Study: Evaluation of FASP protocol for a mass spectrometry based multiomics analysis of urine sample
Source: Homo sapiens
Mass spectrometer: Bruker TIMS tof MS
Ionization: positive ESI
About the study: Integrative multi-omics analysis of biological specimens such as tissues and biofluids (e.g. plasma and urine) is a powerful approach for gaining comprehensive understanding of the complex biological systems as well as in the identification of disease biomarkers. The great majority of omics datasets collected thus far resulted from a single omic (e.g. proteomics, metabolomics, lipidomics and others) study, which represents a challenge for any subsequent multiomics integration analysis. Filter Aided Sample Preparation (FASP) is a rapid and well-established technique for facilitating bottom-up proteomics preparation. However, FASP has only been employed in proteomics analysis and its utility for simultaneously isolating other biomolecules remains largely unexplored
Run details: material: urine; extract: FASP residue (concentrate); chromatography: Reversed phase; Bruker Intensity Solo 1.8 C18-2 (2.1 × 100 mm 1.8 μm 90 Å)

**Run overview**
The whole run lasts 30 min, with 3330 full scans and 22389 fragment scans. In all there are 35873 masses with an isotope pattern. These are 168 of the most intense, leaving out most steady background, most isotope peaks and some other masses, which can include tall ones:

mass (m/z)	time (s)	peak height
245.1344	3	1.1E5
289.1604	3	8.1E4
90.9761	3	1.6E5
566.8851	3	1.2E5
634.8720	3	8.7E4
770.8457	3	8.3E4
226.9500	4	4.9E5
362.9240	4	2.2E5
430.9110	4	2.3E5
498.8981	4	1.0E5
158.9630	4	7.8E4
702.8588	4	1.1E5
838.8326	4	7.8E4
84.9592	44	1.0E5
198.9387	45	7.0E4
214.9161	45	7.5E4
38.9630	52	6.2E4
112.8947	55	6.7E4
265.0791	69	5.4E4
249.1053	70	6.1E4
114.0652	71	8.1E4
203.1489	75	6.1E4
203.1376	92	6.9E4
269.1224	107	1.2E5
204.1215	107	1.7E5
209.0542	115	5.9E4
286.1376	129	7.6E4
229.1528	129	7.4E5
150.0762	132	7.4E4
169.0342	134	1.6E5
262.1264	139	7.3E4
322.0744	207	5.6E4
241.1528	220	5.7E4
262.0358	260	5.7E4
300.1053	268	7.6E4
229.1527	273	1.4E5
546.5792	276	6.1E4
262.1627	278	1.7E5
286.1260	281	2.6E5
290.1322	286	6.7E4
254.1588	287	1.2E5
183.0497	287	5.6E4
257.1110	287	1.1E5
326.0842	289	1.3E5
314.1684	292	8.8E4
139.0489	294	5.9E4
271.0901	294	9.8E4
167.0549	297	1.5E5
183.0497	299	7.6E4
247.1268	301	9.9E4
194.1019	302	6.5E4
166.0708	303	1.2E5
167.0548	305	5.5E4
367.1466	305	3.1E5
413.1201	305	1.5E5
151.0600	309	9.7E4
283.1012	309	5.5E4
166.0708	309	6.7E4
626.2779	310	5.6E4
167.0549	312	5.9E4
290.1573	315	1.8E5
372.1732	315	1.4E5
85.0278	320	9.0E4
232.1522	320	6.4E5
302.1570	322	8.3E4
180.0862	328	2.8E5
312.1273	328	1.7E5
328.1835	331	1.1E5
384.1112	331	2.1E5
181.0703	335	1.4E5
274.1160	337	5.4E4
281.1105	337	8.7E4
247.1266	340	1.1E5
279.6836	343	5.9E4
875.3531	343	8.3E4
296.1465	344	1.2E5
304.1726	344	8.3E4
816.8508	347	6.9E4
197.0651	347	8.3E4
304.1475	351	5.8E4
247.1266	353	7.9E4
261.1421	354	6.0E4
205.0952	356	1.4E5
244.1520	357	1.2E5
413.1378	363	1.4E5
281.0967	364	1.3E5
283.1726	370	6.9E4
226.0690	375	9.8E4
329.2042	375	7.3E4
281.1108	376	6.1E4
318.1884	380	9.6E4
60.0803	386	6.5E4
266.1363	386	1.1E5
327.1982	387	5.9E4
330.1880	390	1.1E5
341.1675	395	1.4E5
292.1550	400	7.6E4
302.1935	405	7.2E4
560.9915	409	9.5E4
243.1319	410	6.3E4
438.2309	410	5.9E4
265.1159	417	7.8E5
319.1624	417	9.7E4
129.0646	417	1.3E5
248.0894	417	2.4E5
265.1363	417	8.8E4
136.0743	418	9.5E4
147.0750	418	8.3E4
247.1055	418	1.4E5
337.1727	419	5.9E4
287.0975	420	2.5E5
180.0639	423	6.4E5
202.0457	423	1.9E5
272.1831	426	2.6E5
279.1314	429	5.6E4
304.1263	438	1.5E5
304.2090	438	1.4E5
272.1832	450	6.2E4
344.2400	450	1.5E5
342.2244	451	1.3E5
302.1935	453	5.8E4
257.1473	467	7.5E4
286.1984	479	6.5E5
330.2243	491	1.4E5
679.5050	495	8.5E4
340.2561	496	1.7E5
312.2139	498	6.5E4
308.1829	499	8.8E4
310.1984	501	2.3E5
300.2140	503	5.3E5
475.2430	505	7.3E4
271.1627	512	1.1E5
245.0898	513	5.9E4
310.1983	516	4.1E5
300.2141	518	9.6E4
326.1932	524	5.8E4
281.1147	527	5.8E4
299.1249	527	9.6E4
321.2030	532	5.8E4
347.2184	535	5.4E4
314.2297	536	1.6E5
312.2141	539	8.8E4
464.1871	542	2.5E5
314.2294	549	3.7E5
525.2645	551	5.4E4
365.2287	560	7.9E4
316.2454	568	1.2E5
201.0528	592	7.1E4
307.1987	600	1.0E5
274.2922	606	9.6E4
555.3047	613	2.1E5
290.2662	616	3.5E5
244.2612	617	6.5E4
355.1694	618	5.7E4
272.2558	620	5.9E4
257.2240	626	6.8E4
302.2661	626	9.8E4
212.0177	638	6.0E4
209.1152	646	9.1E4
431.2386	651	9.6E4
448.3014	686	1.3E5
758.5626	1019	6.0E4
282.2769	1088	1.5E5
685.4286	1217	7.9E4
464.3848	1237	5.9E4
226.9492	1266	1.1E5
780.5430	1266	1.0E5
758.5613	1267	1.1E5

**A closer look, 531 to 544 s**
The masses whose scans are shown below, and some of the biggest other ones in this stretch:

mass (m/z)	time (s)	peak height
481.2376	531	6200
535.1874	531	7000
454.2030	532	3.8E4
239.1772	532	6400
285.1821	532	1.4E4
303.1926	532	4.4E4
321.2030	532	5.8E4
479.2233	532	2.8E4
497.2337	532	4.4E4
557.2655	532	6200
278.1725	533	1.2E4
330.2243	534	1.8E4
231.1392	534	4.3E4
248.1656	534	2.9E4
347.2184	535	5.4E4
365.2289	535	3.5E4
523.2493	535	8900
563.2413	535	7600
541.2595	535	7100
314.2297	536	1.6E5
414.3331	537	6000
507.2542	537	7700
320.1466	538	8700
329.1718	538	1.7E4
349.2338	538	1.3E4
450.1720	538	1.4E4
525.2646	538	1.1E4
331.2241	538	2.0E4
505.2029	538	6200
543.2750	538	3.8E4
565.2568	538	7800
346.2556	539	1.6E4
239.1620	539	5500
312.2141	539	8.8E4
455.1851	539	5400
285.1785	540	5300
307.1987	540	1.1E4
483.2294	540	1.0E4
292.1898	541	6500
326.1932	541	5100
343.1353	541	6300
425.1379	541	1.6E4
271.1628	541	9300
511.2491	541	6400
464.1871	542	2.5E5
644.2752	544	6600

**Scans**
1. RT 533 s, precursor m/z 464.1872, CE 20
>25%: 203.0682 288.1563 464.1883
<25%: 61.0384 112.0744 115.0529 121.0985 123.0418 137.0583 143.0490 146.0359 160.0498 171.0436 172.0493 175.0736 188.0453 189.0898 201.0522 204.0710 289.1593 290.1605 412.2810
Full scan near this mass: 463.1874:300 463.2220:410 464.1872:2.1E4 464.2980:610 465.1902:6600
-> C23H30NO9+; most likely C23H29NO9 as [M+H]+. No structure assigned. Class: Organooxygen compounds.
Peak formulas, by exact mass: 115.0529: C9H7+ | 137.0583: C8H9O2+ | 143.0490: C10H7O+ | 171.0436: C11H7O2+ | 175.0736: C11H11O2+ | 201.0522: C12H9O3+ | 203.0682: C12H11O3+ | 288.1563: C17H22NO3+ (C6H8O6 lost) | 464.1883: C23H30NO9+ precursor
Structure candidates for C23H29NO9 [M+H]+, most likely first: 0.21 COc1cc(C=CC=CC(=O)N2CCCCC2)ccc1OC1OC(C(=O)O)C(O)C(O)C1O (in silico) | 0.03 COc1ccc(C=CC=CC(=O)N2CCCCC2)cc1OC1OC(C(=O)O)C(O)C(O)C1O (in silico) | 0.76 other

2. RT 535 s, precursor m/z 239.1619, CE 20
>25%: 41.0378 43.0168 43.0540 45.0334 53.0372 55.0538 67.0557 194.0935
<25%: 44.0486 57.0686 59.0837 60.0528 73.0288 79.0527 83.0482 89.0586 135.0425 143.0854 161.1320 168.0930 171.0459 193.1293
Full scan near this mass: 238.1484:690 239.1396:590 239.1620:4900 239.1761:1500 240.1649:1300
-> Ion formula C14H23O3+; adduct and structure open.
Peak formulas, by exact mass: 41.0378: C3H5+ (C11H18O3 lost) | 43.0168: C2H3O+ (C12H20O2 lost) | 43.0540: C3H7+ (C11H16O3 lost) | 45.0334: C2H5O+ (C12H18O2 lost) | 53.0372: C4H5+ (C10H18O3 lost) | 55.0538: C4H7+ (C10H16O3 lost) | 57.0686: C4H9+ (C10H14O3 lost) | 73.0288: C3H5O2+ (C11H18O lost) | 79.0527: C6H7+ (C8H16O3 lost) | 83.0482: C5H7O+ (C9H16O2 lost) | 143.0854: C11H11+ | 161.1320: C12H17+ (C2H6O3 lost)

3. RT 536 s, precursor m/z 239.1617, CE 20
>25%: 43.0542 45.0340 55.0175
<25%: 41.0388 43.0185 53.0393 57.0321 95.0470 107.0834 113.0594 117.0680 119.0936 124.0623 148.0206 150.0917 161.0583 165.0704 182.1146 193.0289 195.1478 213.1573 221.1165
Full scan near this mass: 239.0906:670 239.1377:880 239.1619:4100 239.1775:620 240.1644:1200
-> Ion formula C14H23O3+; adduct and structure open.
Peak formulas, by exact mass: 41.0388: C3H5+ (C11H18O3 lost) | 43.0185: C2H3O+ (C12H20O2 lost) | 43.0542: C3H7+ (C11H16O3 lost) | 45.0340: C2H5O+ (C12H18O2 lost) | 55.0175: C3H3O+ (C11H20O2 lost) | 57.0321: C3H5O+ (C11H18O2 lost) | 113.0594: C6H9O2+ (C8H14O lost)

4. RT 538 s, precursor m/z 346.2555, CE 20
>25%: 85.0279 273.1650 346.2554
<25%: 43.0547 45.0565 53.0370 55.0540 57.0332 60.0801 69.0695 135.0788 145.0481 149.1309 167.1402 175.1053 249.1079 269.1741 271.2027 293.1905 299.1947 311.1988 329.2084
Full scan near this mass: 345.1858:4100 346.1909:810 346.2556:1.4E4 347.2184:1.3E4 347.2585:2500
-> [M+H]+ of CAR 11:0;O, C18H35NO5 (rule-based lipid annotation). Only the carbons, unsaturation and extra oxygens of the chain are known.
Peak formulas, by exact mass: 43.0547: C3H7+ | 55.0540: C4H7+ | 57.0332: C3H5O+ | 60.0801: C3H10N+ | 69.0695: C5H9+ | 85.0279: C4H5O2+ | 135.0788: C9H11O+ | 145.0481: C6H9O4+ | 149.1309: C11H17+ | 346.2554: C18H36NO5+ precursor

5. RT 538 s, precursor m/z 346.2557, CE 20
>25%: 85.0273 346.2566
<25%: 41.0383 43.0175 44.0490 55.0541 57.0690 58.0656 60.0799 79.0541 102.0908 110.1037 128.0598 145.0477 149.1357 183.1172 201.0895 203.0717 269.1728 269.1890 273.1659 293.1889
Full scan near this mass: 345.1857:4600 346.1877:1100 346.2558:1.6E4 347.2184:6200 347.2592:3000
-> CAR 11:0;O, C18H35NO5, [M+H]+; acylcarnitine by its class-specific fragments. Only the carbons, unsaturation and extra oxygens of the chain are known.
Peak formulas, by exact mass: 41.0383: C3H5+ | 43.0175: C2H3O+ | 44.0490: C2H6N+ | 55.0541: C4H7+ | 57.0690: C4H9+ | 58.0656: C3H8N+ | 60.0799: C3H10N+ | 79.0541: C6H7+ | 85.0273: C4H5O2+ | 102.0908: C5H12NO+ | 145.0477: C6H9O4+ | 269.1728: C15H25O4+ | 346.2566: C18H36NO5+ precursor

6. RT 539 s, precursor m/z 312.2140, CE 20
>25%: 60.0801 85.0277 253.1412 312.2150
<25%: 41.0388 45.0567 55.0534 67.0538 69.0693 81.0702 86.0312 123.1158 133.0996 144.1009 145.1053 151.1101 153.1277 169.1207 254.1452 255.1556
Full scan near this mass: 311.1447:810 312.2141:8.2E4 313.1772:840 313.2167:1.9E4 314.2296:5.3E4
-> acylcarnitine; CAR 10:2; C17H29NO4; [M+H]+.
Peak formulas, by exact mass: 60.0801: C3H10N+ | 67.0538: C5H7+ | 69.0693: C5H9+ | 81.0702: C6H9+ | 85.0277: C4H5O2+ | 123.1158: C9H15+ (C8H15NO4 lost) | 144.1009: C7H14NO2+ (C10H16O2 lost) | 151.1101: C10H15O+ (C7H15NO3 lost) | 253.1412: C14H21O4+ (C3H9N lost) | 312.2150: C17H30NO4+ precursor

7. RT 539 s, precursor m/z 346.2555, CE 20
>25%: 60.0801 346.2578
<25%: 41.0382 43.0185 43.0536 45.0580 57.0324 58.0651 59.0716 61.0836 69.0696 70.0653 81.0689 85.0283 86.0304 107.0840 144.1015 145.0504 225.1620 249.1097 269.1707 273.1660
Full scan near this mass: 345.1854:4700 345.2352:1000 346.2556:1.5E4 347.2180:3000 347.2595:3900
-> acylcarnitine; CAR 11:0;O; C18H35NO5; [M+H]+. Only the carbons, unsaturation and extra oxygens of the chain are known.
Peak formulas, by exact mass: 41.0382: C3H5+ | 43.0185: C2H3O+ | 43.0536: C3H7+ | 57.0324: C3H5O+ | 58.0651: C3H8N+ | 60.0801: C3H10N+ | 69.0696: C5H9+ | 70.0653: C4H8N+ | 81.0689: C6H9+ | 85.0283: C4H5O2+ | 107.0840: C8H11+ | 144.1015: C7H14NO2+ | 346.2578: C18H36NO5+ precursor

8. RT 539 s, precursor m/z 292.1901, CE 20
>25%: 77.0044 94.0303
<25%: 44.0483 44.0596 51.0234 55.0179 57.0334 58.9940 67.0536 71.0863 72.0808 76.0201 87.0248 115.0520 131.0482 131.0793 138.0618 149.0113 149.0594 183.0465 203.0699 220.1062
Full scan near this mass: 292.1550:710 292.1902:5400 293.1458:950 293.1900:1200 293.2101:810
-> Small ions: 72.0808 C4H10N+, 67.0536 C5H7+, 57.0334 C3H5O+, 55.0179 C3H3O+.

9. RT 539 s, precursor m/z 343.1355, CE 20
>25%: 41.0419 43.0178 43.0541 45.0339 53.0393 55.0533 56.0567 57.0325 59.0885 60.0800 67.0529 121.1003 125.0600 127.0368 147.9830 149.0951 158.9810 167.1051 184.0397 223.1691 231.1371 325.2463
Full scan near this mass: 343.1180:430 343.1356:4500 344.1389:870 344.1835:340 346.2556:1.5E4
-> Mass differences fit C6H8O6 to 167.1051. Small ions: 149.0951 C10H13O+, 121.1003 C9H13+, 60.0800 C3H10N+, 55.0533 C4H7+, 43.0541 C3H7+, 43.0178 C2H3O+.

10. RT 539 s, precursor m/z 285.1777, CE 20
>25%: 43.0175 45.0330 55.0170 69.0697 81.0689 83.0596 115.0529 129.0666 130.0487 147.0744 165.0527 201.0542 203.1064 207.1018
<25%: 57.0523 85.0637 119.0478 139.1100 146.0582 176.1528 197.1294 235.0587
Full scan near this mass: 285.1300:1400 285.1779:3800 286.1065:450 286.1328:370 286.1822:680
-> Tentative composition C14H25N2O4+. This spectrum alone may not be enough to confirm it.
Peak formulas, by exact mass: 43.0175: C2H3O+ | 45.0330: C2H5O+ | 55.0170: C3H3O+ | 69.0697: C5H9+ | 81.0689: C6H9+ | 83.0596: C4H7N2+ | 115.0529: C9H7+ | 119.0478: C8H7O+ | 130.0487: C5H8NO3+ (C9H17NO lost) | 139.1100: C9H15O+ (C5H10N2O3 lost) | 146.0582: C9H8NO+ | 147.0744: C5H11N2O3+ (C9H14O lost)

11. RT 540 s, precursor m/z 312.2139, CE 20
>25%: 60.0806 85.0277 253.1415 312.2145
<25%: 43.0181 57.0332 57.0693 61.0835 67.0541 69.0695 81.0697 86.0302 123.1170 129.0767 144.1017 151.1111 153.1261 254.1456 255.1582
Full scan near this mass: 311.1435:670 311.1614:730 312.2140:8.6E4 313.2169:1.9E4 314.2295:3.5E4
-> CAR 10:2, C17H29NO4, [M+H]+; acylcarnitine by its class-specific fragments.
Peak formulas, by exact mass: 57.0332: C3H5O+ | 60.0806: C3H10N+ | 67.0541: C5H7+ | 85.0277: C4H5O2+ | 151.1111: C10H15O+ (C7H15NO3 lost) | 253.1415: C14H21O4+ (C3H9N lost) | 312.2145: C17H30NO4+ precursor

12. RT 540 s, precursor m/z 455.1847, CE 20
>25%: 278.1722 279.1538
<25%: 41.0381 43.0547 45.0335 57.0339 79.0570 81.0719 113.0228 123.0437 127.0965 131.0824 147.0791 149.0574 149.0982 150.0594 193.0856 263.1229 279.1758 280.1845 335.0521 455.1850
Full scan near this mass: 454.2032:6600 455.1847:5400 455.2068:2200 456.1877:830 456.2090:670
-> Mass differences fit C6H8O6 to 279.1538. Small ions: 41.0381 C3H5+.

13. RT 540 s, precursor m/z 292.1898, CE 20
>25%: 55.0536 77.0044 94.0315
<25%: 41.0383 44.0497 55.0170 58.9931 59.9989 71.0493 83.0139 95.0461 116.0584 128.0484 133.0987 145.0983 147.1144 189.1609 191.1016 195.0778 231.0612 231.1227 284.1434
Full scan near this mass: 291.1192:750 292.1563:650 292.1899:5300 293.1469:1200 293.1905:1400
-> Small ions: 55.0536 C4H7+, 55.0170 C3H3O+, 41.0383 C3H5+.

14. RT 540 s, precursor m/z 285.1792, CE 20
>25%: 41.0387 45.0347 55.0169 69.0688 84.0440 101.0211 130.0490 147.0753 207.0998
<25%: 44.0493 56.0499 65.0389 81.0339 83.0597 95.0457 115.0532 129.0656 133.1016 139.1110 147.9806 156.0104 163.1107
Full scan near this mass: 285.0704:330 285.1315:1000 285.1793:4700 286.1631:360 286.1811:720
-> Small ions: 163.1107 C11H15O+, 147.0753 C5H11N2O3+, 139.1110 C9H15O+, 130.0490 C5H8NO3+, 84.0440 C4H6NO+, 83.0597 C4H7N2+, 55.0169 C3H3O+, 44.0493 C2H6N+, 41.0387 C3H5+. Possible markers: 84.0440 (glutamate or glutamine fragment).

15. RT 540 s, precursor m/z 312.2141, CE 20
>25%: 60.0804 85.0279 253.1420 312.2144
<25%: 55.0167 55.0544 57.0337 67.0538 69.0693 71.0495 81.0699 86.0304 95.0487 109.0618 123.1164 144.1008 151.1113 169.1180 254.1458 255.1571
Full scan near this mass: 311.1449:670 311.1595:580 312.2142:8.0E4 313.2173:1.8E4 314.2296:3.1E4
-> Fragments are those of a acylcarnitine. Mass fits CAR 10:2, C17H29NO4, as [M+H]+.
Peak formulas, by exact mass: 55.0544: C4H7+ | 57.0337: C3H5O+ | 60.0804: C3H10N+ | 67.0538: C5H7+ | 69.0693: C5H9+ | 81.0699: C6H9+ | 85.0279: C4H5O2+ | 123.1164: C9H15+ (C8H15NO4 lost) | 144.1008: C7H14NO2+ (C10H16O2 lost) | 151.1113: C10H15O+ (C7H15NO3 lost) | 253.1420: C14H21O4+ (C3H9N lost) | 255.1571: C14H23O4+ (C3H7N lost) | 312.2144: C17H30NO4+ precursor

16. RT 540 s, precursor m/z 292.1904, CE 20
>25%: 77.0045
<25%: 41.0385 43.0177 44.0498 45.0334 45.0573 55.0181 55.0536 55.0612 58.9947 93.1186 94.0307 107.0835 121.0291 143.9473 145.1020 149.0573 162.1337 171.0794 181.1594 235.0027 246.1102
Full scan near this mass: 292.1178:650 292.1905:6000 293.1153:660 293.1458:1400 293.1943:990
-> Small ions: 55.0536 C4H7+, 45.0334 C2H5O+, 43.0177 C2H3O+, 41.0385 C3H5+. Formula candidates: C14H30NO3S+, score 0.39.

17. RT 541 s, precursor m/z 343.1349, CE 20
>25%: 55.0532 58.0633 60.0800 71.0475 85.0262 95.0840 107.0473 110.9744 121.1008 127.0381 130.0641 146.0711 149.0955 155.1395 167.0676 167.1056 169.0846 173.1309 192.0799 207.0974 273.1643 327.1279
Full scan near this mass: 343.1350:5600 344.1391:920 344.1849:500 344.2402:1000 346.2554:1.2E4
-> Tentative composition C16H23O8+. This scan alone may not settle the call. Some main peaks are unassigned, so the spectrum may be mixed.

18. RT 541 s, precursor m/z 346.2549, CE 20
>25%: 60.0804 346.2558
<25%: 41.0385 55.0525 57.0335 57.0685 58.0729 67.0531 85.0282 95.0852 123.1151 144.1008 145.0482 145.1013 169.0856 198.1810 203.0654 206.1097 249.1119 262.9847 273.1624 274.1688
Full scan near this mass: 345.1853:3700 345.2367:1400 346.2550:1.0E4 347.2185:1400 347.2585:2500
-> Tentative composition C18H36NO5+. This scan alone may not settle the call.
Peak formulas, by exact mass: 41.0385: C3H5+ | 57.0335: C3H5O+ | 57.0685: C4H9+ | 60.0804: C3H10N+ | 67.0531: C5H7+ | 85.0282: C4H5O2+ | 95.0852: C7H11+ | 123.1151: C9H15+ | 144.1008: C7H14NO2+ | 145.0482: C6H9O4+ | 169.0856: C9H13O3+ | 346.2558: C18H36NO5+ precursor

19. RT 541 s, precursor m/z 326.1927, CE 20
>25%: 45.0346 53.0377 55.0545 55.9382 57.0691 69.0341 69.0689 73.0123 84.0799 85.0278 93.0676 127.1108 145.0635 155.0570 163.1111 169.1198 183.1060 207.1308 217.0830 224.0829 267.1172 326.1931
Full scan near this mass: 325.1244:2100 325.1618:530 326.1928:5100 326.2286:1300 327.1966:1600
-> Tentative composition C17H28NO5+.

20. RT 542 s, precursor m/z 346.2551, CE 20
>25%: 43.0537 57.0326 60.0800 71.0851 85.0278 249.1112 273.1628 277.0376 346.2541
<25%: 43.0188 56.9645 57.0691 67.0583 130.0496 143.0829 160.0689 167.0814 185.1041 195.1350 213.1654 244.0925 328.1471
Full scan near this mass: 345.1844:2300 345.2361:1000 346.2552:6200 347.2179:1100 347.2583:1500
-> Lipid: CAR 11:0;O (C18H35NO5, [M+H]+).
Peak formulas, by exact mass: 43.0537: C3H7+ | 57.0326: C3H5O+ | 57.0691: C4H9+ | 60.0800: C3H10N+ | 71.0851: C5H11+ | 85.0278: C4H5O2+ | 130.0496: C5H8NO3+ | 346.2541: C18H36NO5+ precursor

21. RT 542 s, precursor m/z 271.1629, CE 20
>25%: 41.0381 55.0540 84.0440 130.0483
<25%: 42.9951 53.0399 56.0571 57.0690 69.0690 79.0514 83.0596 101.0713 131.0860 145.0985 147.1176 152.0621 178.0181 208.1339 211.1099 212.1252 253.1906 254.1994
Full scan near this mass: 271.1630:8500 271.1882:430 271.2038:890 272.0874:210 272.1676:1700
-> Tentative composition C13H23N2O4+. Class: Carboxylic acids and derivatives.
Peak formulas, by exact mass: 41.0381: C3H5+ | 55.0540: C4H7+ | 57.0690: C4H9+ | 69.0690: C5H9+ | 83.0596: C4H7N2+ (C9H16O4 lost) | 84.0440: C4H6NO+ (C9H17NO3 lost) | 130.0483: C5H8NO3+ (C8H15NO lost)

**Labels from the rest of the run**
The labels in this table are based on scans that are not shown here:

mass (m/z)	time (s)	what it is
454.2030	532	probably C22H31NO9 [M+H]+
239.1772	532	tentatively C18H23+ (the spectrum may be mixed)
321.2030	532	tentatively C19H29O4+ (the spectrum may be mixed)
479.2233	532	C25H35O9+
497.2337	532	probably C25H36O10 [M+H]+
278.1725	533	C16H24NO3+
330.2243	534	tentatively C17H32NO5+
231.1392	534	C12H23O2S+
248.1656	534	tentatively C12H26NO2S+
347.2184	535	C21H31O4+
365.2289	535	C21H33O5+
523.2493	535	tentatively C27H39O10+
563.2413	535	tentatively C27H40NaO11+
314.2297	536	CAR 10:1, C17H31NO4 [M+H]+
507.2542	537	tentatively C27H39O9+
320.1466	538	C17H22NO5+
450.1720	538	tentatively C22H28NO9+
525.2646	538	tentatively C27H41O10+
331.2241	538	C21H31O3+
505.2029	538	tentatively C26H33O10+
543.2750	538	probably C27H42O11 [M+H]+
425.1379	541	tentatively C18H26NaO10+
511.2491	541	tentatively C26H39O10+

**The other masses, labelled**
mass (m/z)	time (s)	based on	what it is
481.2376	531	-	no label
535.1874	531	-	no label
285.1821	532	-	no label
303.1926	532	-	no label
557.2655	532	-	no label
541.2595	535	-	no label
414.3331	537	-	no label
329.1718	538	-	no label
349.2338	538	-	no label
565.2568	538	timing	probably [M+Na]+ of the molecule that gives 543.2750 (C27H42O11)
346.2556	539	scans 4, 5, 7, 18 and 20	CAR 11:0;O, C18H35NO5 [M+H]+
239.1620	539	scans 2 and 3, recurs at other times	C14H23O3+ (perhaps background, or a peak's tail)
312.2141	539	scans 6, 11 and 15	CAR 10:2, C17H29NO4 [M+H]+
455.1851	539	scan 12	no label
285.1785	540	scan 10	tentatively C14H25N2O4+
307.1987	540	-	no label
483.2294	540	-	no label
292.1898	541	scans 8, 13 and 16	no label
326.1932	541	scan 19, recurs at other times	tentatively C17H28NO5+ (perhaps background, or a peak's tail)
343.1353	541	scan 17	tentatively C16H23O8+ (the spectrum may be mixed)
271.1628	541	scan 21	tentatively C13H23N2O4+
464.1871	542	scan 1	probably C23H29NO9 [M+H]+
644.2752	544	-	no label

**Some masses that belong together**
- At 538 s, 2 masses probably come from one molecule, C27H42O11: 543.2750 [M+H]+ and 565.2568 [M+Na]+.